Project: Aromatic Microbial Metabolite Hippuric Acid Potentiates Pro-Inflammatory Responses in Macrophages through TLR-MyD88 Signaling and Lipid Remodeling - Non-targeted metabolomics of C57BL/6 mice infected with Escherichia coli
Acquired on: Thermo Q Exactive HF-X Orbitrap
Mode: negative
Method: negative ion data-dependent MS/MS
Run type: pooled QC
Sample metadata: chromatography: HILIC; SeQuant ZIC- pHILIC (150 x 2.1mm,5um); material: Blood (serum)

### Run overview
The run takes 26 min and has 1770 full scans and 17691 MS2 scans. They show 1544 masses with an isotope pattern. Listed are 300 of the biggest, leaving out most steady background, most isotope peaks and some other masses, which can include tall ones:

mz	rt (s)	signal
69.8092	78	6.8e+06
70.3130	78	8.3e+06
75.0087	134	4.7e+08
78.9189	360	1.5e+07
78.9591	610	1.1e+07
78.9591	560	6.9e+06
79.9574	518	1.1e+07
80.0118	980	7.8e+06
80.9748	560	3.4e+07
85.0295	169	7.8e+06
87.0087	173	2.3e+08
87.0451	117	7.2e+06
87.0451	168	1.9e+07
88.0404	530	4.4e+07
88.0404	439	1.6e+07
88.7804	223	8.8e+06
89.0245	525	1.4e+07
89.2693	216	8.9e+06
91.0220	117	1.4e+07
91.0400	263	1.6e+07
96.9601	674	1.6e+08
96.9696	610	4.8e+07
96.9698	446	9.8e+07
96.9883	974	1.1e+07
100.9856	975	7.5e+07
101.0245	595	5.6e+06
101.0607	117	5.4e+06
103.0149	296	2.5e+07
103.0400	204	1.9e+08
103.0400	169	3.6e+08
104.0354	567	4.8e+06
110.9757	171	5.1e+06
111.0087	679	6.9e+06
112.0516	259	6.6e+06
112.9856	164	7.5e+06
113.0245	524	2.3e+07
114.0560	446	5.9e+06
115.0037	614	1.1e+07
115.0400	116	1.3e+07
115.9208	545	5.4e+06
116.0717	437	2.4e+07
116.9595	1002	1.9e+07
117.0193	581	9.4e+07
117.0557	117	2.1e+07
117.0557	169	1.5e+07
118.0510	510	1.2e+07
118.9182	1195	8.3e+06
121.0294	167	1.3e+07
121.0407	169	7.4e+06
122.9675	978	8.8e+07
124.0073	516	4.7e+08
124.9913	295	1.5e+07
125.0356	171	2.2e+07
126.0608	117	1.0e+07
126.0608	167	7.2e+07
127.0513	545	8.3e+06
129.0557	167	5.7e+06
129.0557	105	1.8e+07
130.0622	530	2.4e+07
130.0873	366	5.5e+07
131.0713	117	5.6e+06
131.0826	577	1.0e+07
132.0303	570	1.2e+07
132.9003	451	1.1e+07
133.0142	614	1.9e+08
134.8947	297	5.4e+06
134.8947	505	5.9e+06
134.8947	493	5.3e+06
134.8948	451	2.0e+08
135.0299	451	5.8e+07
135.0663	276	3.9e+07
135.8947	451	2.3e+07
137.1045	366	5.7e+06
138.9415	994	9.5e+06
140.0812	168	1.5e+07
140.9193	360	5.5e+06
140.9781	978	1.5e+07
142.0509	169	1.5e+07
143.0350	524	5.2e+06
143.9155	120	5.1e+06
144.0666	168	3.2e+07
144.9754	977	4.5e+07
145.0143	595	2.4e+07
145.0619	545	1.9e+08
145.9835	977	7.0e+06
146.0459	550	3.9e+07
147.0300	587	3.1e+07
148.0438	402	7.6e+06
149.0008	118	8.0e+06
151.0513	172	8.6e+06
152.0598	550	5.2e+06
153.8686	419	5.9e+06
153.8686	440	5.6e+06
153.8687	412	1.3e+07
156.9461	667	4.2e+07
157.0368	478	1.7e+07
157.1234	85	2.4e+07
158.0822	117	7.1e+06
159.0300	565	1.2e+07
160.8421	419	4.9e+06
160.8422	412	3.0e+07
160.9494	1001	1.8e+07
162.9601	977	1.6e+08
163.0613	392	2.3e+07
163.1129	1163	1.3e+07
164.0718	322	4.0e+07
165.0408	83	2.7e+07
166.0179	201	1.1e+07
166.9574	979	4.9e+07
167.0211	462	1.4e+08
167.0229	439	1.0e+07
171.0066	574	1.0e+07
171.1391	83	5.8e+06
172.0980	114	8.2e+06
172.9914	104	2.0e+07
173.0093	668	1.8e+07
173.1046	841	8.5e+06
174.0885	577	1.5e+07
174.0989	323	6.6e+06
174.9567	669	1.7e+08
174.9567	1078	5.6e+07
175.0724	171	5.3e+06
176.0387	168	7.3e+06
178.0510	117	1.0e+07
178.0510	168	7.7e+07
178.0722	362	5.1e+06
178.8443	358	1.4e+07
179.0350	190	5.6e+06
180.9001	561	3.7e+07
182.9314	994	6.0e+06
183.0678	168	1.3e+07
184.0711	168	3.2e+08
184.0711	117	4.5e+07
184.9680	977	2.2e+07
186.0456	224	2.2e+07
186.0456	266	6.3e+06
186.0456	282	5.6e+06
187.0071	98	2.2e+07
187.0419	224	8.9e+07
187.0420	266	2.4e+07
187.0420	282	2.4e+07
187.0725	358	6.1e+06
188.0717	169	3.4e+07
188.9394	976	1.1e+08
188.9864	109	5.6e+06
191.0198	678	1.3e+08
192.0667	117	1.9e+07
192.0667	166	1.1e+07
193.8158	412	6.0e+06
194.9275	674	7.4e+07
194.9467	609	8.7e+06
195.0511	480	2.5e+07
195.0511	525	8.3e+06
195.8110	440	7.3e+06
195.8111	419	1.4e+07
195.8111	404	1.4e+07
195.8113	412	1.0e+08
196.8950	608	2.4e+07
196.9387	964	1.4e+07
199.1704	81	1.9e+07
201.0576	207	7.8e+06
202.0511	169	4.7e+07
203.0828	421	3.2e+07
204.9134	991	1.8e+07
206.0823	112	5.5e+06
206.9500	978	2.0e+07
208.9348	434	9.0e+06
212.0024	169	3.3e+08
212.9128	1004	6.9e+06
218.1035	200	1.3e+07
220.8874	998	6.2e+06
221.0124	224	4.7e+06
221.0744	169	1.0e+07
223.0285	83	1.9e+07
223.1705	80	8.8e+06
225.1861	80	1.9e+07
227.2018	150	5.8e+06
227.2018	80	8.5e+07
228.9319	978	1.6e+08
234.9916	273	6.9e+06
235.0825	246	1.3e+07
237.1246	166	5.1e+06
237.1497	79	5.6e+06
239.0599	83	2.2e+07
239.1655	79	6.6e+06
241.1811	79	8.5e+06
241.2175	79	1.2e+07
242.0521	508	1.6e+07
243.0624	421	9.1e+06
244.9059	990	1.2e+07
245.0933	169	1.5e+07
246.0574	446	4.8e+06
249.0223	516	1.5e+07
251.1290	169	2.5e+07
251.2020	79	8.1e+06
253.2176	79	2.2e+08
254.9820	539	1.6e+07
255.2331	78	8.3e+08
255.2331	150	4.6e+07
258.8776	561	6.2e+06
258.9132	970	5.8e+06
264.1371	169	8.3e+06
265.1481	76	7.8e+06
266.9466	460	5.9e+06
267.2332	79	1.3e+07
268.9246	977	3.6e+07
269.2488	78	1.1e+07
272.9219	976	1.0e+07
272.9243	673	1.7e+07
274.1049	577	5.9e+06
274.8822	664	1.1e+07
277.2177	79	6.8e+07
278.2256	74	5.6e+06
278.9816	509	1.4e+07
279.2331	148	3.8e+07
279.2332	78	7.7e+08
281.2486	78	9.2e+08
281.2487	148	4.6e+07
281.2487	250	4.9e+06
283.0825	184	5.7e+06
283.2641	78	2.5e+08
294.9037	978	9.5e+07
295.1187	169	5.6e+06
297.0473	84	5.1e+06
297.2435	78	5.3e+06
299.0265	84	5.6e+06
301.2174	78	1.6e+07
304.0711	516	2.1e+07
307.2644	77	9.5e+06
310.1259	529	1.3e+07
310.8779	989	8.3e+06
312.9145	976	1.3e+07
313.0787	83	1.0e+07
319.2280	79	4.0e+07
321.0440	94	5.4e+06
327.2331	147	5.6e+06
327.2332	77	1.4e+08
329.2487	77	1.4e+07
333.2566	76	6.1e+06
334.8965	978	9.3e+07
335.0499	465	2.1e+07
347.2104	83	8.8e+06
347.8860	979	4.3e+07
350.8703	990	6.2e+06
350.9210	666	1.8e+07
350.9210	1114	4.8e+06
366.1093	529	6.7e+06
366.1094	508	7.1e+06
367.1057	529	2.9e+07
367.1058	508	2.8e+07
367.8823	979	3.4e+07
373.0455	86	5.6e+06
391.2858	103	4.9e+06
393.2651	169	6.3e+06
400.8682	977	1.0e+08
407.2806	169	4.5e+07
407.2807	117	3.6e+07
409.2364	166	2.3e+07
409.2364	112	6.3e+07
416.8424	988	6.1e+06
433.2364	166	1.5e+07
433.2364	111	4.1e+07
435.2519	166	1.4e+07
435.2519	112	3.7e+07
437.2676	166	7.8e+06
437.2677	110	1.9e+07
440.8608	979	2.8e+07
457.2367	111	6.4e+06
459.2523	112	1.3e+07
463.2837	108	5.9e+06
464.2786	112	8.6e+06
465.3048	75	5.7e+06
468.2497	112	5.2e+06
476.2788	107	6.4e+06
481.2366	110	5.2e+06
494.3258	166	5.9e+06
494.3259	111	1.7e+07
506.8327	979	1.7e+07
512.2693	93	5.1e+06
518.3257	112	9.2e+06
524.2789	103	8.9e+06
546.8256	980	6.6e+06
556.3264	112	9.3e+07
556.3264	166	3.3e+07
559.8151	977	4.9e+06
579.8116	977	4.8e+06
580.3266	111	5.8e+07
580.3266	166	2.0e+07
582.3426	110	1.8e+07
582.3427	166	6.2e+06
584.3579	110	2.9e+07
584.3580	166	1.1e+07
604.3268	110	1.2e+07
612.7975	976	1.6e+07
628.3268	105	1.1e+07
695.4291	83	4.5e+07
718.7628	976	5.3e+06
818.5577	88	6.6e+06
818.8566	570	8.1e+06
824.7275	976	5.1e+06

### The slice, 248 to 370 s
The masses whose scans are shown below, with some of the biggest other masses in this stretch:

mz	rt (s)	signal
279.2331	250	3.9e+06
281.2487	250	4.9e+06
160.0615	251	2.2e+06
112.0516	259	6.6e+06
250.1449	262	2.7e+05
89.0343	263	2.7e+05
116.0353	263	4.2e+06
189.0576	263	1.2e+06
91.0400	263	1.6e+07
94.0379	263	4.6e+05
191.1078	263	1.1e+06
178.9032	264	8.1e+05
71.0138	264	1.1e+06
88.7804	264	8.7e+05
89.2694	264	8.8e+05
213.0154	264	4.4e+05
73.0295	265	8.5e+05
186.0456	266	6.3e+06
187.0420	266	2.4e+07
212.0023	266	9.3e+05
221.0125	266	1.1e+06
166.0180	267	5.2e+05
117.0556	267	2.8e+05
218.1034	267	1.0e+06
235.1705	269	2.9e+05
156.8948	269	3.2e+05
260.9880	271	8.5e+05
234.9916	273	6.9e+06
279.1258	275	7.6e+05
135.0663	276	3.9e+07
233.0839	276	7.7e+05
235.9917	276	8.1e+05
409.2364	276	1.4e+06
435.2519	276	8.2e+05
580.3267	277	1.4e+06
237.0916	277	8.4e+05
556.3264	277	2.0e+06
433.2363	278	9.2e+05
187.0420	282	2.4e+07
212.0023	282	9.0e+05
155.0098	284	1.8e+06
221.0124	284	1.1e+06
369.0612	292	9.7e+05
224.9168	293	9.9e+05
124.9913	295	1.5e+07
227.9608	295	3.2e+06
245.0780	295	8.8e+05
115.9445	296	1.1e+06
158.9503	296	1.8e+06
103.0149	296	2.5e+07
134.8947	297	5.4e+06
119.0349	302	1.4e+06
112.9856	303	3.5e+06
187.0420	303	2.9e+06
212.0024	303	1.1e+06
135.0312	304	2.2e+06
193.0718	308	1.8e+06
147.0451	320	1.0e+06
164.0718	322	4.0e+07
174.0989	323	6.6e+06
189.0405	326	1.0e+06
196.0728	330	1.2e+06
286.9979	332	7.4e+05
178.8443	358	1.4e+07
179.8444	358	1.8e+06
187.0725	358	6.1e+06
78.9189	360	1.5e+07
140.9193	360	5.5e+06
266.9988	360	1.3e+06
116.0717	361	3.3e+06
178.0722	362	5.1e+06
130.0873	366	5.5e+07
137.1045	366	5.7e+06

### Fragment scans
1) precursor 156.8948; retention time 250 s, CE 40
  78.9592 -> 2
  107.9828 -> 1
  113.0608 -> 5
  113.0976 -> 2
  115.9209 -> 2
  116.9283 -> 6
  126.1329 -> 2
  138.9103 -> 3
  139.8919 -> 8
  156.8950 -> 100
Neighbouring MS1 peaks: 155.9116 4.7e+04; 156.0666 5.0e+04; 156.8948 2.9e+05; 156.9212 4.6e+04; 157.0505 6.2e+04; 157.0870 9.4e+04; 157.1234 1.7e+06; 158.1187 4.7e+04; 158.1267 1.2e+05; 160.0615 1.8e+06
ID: Likely inorganic or metal-containing ion. The spectrum may be mixed.

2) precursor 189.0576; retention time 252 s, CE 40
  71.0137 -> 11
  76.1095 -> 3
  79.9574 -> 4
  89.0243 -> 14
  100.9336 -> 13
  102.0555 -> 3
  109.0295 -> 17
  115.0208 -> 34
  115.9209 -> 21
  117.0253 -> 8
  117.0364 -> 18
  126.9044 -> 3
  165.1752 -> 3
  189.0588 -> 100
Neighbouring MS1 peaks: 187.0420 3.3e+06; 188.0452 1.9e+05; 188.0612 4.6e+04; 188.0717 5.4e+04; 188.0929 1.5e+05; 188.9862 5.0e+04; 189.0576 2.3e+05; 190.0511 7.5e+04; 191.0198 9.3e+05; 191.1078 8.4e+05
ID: No confident formula. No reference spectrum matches.

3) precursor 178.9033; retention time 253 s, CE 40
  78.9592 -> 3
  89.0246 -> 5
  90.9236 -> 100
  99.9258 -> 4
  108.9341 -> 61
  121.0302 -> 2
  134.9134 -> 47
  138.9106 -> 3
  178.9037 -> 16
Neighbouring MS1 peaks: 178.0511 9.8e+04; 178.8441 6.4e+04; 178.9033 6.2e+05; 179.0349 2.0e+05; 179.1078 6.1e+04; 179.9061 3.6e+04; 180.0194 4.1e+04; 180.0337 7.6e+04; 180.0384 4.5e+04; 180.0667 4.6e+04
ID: Likely inorganic or metal-containing ion.

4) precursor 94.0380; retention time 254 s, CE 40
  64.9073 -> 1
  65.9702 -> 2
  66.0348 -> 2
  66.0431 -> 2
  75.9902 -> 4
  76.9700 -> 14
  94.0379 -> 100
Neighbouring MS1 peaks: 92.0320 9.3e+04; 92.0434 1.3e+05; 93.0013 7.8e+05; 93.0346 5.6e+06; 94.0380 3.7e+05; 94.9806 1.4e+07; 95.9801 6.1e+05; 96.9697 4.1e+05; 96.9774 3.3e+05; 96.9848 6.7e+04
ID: Losses from the precursor: CO to 66.0431. No confident formula. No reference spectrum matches.

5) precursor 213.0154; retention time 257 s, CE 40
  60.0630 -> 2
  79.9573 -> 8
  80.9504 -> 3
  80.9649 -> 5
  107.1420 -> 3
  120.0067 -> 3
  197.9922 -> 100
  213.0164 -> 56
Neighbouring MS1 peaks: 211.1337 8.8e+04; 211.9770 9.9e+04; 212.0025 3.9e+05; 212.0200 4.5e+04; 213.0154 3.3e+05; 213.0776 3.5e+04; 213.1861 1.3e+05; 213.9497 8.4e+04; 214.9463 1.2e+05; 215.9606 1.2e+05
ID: Ion C7H5N2O6-, likely [M-H]- of C7H6N2O6; structure open. Class: Phenols.

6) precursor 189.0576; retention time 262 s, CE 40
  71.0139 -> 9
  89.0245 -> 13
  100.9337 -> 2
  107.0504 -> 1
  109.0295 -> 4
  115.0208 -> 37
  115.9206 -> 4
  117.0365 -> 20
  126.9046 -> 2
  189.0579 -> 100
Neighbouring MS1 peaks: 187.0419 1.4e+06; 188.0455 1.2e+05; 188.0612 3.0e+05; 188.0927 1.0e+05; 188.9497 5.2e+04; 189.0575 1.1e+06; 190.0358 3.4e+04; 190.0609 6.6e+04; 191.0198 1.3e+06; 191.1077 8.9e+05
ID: No confident formula. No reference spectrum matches.

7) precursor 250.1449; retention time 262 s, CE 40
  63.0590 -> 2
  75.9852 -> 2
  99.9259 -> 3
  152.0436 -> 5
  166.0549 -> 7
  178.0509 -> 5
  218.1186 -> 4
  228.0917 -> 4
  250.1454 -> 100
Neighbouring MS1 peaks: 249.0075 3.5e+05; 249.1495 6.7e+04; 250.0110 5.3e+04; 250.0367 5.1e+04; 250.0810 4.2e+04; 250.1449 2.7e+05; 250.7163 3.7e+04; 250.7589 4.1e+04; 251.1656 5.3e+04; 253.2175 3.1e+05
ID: The ion is C14H20NO3-. This scan alone may not settle the call.

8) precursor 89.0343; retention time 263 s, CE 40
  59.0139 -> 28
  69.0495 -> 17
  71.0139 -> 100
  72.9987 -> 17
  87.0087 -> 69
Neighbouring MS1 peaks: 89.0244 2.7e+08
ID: No confident formula. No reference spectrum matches. The spectrum may be mixed.

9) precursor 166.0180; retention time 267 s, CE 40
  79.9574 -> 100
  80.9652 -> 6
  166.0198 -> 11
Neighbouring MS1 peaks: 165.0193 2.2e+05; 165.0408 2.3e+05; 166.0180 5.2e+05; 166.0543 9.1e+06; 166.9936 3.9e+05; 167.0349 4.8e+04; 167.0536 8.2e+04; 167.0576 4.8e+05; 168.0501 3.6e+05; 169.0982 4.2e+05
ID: [M-H]- of C4H9NO4S; best candidate, uncertain: N-Acetyltaurine, CC(=O)NCCS(=O)(=O)O. Class: Organic sulfonic acids and derivatives. The spectrum may be mixed.
Assigned peaks: m/z 80.9652 HO3S- (C4H7NO lost) | m/z 166.0198 precursor
Candidates for C4H9NO4S [M-H]-, with the chance of each: N-Acetyltaurine, CC(=O)NCCS(=O)(=O)O: 66% | 2-(2-oxoethylamino)ethanesulfonic acid, O=CCNCCS(=O)(=O)O: 3% | none of these: 31%

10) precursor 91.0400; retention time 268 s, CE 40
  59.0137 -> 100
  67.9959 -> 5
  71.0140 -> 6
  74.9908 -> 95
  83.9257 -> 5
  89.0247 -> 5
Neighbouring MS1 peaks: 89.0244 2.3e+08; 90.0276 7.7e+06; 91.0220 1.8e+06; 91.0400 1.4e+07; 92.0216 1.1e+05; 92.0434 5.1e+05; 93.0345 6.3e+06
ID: [M-H]- of C3H8O3; best candidate, uncertain: Glycerol, OCC(O)CO. This scan alone may not settle the call.
Assigned peaks: m/z 59.0137 C2H3O2- (CH4O lost)
Candidates for C3H8O3 [M-H]-, with the chance of each: Glycerol, OCC(O)CO: 58% | none of these: 42%

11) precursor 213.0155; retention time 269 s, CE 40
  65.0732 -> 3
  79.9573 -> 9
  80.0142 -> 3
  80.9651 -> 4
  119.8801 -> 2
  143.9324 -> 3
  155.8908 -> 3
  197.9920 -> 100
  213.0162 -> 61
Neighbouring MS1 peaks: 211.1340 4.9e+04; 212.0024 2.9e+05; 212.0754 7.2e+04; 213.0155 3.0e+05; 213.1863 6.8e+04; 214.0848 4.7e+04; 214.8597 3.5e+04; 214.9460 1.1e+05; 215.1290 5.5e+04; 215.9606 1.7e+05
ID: Ion C7H5N2O6-, likely [M-H]- of C7H6N2O6; structure open.

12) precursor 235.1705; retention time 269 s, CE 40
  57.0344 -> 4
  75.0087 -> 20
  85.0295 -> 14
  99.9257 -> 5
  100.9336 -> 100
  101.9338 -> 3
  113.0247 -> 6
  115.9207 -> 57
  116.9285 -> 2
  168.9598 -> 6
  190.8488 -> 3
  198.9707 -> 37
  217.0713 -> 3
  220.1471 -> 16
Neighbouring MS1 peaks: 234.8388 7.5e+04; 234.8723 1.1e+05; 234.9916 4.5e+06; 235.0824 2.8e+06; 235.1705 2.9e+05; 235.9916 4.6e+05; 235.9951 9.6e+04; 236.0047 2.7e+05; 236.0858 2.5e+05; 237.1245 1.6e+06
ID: Ion C15H23O2-, likely [M-H]- of C15H24O2; structure open. Some main peaks are unassigned, so the spectrum may be mixed. The spectrum may be mixed.

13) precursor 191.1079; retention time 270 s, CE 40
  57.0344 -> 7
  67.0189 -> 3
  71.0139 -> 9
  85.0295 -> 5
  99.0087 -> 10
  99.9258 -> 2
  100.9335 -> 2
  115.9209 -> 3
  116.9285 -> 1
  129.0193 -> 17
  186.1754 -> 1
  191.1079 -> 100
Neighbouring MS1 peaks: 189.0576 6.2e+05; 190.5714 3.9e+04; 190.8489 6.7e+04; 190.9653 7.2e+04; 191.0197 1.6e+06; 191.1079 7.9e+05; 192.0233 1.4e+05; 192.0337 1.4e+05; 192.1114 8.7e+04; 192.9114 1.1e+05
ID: Ion C12H15O2-, likely [M-H]- of C12H16O2; structure open. The spectrum may be mixed.

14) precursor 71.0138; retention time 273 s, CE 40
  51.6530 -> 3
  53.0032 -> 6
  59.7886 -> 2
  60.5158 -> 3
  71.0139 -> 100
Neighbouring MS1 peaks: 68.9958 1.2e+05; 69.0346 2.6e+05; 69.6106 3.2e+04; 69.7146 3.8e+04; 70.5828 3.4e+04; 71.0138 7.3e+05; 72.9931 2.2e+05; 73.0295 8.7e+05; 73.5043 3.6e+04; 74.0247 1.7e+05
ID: The ion is C3H3O2-. This scan alone may not settle the call.

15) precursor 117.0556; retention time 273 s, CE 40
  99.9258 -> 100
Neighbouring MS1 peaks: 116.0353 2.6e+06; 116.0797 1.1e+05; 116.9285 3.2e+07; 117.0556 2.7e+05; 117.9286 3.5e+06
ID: Best ion formula, uncertain: C5H9O3-. The spectrum may be mixed.

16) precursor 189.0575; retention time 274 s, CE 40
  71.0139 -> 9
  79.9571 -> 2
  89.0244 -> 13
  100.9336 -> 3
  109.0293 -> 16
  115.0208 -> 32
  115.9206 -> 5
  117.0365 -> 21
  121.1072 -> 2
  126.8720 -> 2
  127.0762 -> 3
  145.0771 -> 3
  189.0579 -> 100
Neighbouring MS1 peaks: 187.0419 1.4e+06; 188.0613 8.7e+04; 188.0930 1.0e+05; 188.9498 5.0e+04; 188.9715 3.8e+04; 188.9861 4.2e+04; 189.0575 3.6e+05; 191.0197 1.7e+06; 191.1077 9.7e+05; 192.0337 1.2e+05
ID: No confident formula. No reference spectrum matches.

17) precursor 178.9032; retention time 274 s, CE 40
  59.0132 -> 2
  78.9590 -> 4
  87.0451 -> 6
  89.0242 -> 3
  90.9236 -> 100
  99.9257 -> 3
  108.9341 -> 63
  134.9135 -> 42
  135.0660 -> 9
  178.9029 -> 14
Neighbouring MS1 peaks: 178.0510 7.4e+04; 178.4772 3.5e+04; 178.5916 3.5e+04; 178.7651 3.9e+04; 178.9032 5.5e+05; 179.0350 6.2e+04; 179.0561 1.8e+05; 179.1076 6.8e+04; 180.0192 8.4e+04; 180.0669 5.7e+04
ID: Likely inorganic or metal-containing ion.

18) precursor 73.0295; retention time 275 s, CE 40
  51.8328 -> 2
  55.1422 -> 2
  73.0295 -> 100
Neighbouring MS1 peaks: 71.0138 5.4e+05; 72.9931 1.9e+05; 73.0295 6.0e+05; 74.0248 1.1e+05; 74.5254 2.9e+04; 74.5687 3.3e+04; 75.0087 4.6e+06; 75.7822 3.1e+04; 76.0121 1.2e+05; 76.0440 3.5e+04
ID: Best ion formula, uncertain: C3H5O2-. This ion alone may not settle the call.

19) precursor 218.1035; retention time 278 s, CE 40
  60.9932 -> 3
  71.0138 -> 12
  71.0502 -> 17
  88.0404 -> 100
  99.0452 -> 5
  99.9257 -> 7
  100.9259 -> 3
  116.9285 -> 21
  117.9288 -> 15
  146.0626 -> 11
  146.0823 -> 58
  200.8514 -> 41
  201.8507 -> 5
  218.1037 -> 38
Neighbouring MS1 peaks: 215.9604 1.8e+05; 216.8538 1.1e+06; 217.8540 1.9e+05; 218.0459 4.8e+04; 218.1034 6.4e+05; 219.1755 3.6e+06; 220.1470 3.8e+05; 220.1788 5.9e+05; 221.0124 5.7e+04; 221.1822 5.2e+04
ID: [M-H]- of C9H17NO5; best candidate, uncertain: pantothenic acid, CC(C)(CO)C(O)C(=O)NCCC(=O)O. Class: Organooxygen compounds.
Assigned peaks: m/z 71.0138 C3H3O2- | m/z 71.0502 C4H7O- | m/z 88.0404 C3H6NO2- | m/z 99.0452 C5H7O2- | m/z 146.0823 C6H12NO3- (C3H4O2 lost) | m/z 218.1037 precursor
Candidates for C9H17NO5 [M-H]-, with the chance of each: pantothenic acid, CC(C)(CO)C(O)C(=O)NCCC(=O)O: 65% | CC(C)(CO)C(O)C(=O)OCCC(N)=O: 5% | none of these: 30%

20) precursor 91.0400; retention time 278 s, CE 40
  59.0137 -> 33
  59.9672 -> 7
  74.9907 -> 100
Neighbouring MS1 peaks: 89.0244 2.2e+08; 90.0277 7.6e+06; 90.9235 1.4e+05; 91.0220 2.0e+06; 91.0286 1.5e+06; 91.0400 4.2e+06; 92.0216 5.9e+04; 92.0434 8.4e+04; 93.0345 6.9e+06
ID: Best ion formula, uncertain: C3H7O3-. Some main peaks are unassigned, so the spectrum may be mixed.

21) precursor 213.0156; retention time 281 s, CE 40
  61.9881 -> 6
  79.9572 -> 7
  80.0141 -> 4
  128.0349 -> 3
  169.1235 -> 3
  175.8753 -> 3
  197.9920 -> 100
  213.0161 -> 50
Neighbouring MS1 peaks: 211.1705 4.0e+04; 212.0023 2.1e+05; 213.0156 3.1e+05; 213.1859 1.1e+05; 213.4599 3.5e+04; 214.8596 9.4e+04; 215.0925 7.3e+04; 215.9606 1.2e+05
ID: Ion C7H5N2O6-, likely [M-H]- of C7H6N2O6; structure open. Class: Phenols.
Assigned peaks: m/z 80.0141 C4H2NO- | m/z 213.0161 precursor

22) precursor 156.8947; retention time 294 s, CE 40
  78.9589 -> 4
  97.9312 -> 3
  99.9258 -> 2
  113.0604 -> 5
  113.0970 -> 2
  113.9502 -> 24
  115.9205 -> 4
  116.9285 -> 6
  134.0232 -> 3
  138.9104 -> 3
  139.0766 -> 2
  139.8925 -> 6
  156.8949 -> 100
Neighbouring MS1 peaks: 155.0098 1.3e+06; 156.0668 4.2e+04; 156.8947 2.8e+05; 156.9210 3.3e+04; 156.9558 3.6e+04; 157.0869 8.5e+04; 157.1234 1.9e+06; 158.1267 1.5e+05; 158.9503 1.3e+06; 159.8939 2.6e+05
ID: Likely inorganic or metal-containing ion. The spectrum may be mixed.

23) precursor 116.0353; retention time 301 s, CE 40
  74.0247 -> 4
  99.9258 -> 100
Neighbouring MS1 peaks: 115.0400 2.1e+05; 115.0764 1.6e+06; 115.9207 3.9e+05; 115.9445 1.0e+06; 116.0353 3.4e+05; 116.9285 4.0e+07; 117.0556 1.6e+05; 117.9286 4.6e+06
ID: Best ion formula, uncertain: C4H6NO3-. Some main peaks are unassigned, so the spectrum may be mixed. The spectrum may be mixed.

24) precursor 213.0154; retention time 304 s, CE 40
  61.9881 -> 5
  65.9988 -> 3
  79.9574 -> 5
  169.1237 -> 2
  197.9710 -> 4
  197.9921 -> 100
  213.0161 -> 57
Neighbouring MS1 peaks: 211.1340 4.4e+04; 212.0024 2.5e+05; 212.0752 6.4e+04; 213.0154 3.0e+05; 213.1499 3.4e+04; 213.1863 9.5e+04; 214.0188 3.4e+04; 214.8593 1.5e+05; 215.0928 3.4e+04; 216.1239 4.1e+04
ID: Ion C7H5N2O6-, likely [M-H]- of C7H6N2O6; structure open. Class: Phenols.

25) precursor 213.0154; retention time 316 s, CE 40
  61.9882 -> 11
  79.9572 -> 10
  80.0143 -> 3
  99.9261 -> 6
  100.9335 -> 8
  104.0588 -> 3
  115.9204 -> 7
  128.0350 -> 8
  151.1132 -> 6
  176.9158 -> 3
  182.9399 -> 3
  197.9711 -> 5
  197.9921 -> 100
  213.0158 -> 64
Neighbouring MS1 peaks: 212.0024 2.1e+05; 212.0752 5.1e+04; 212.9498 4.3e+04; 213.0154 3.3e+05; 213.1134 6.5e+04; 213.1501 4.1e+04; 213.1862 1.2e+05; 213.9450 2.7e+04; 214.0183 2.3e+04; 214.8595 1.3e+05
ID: Ranked ion formulas (unconfirmed): C7H5N2O6-, score 0.88. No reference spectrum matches.

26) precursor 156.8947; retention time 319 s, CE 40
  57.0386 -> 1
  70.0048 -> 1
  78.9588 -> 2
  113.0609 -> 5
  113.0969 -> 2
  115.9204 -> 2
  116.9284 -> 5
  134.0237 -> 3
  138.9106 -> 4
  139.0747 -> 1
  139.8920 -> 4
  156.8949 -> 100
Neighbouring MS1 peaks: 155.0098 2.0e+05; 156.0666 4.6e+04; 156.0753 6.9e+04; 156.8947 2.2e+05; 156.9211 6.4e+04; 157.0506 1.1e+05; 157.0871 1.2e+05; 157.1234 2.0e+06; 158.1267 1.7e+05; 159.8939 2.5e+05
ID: Likely inorganic or metal-containing ion. The spectrum may be mixed.

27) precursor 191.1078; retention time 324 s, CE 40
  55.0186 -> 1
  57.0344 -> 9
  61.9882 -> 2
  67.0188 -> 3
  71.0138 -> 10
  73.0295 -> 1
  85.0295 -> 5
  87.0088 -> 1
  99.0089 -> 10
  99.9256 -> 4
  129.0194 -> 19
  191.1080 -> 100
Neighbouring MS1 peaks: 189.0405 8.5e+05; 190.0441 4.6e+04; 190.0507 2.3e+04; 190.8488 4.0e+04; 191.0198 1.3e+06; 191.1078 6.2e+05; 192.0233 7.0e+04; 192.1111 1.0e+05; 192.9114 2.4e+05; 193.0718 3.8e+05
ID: Ion C12H15O2-, likely [M-H]- of C12H16O2; structure open. The spectrum may be mixed.

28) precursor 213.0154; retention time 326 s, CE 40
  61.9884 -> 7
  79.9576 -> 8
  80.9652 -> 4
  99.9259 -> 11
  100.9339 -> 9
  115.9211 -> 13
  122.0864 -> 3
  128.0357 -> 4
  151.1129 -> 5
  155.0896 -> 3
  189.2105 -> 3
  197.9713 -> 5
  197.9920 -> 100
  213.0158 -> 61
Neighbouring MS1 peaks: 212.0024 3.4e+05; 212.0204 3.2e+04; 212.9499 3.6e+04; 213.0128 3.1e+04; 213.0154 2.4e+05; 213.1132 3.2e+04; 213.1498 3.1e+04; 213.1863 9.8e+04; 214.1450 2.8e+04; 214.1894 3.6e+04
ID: Ranked ion formulas (unconfirmed): C7H5N2O6-, score 0.76. If right, neutral C7H6N2O6, [M-H]-. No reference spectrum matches.

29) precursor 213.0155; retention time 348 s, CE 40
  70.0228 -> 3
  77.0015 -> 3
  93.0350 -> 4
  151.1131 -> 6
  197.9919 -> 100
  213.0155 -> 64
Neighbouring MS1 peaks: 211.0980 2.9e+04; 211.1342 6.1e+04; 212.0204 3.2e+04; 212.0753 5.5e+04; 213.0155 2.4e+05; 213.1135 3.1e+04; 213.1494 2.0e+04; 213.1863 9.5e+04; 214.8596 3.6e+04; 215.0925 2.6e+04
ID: Ion C7H5N2O6-, likely [M-H]- of C7H6N2O6; structure open.

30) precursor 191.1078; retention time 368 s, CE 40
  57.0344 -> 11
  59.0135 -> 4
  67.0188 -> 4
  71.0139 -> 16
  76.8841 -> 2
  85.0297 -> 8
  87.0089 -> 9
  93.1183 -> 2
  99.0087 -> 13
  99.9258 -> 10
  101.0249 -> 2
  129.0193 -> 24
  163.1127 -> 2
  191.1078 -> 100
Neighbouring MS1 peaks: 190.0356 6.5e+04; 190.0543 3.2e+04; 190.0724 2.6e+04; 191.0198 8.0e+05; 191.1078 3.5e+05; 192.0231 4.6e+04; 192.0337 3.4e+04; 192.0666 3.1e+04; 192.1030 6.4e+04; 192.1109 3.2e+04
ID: Ion C12H15O2-, likely [M-H]- of C12H16O2; structure open. The spectrum may be mixed.

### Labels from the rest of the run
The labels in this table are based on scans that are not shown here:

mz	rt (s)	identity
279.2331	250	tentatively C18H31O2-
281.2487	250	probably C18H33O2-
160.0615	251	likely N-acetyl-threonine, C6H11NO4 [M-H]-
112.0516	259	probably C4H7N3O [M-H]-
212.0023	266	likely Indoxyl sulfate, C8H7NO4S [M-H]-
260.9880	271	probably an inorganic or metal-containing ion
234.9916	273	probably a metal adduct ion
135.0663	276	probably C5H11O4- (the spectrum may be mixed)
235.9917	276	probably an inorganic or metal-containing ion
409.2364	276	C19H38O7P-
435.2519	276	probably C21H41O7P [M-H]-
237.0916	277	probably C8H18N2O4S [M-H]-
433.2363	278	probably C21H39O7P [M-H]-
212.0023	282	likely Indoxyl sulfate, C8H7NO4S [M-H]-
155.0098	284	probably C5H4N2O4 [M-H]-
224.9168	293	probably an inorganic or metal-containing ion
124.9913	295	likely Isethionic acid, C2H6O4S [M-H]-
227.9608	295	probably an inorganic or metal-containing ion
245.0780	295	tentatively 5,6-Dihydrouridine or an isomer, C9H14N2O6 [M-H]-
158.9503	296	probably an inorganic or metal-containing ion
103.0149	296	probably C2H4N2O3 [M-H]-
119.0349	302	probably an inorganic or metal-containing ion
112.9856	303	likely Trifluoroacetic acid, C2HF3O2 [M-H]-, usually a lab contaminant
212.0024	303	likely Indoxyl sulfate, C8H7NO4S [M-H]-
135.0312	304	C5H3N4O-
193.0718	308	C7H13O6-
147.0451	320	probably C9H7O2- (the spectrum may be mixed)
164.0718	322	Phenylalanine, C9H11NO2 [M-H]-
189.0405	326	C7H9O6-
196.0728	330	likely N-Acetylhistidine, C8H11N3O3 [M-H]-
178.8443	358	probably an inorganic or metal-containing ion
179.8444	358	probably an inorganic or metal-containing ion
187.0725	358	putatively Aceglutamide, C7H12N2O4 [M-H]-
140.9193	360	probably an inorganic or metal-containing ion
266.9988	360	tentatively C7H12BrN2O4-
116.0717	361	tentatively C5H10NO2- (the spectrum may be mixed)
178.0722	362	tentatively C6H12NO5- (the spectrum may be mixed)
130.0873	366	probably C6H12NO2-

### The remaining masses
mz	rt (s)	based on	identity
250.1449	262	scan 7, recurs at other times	probably C14H20NO3- (perhaps background, or a peak's tail)
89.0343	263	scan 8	no label
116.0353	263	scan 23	tentatively C4H6NO3- (the spectrum may be mixed)
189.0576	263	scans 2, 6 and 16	no label
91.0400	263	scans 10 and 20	tentatively Glycerol, C3H8O3 [M-H]-
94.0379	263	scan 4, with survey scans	probably an isotope peak of 91.0400
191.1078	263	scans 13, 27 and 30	probably C12H16O2 [M-H]- (the spectrum may be mixed)
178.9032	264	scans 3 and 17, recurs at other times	probably an inorganic or metal-containing ion (perhaps background, or a peak's tail)
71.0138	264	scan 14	probably C3H3O2-
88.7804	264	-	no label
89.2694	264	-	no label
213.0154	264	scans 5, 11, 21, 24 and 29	probably C7H6N2O6 [M-H]-
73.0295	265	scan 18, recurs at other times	tentatively C3H5O2- (perhaps background, or a peak's tail)
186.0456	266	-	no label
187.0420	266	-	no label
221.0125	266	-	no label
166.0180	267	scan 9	tentatively N-Acetyltaurine, C4H9NO4S [M-H]- (the spectrum may be mixed)
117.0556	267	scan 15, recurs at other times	tentatively C5H9O3- (the spectrum may be mixed) (perhaps background, or a peak's tail)
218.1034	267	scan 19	tentatively pantothenic acid, C9H17NO5 [M-H]-
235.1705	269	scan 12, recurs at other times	probably C15H24O2 [M-H]- (the spectrum may be mixed) (perhaps background, or a peak's tail)
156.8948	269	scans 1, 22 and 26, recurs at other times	probably an inorganic or metal-containing ion (perhaps background, or a peak's tail)
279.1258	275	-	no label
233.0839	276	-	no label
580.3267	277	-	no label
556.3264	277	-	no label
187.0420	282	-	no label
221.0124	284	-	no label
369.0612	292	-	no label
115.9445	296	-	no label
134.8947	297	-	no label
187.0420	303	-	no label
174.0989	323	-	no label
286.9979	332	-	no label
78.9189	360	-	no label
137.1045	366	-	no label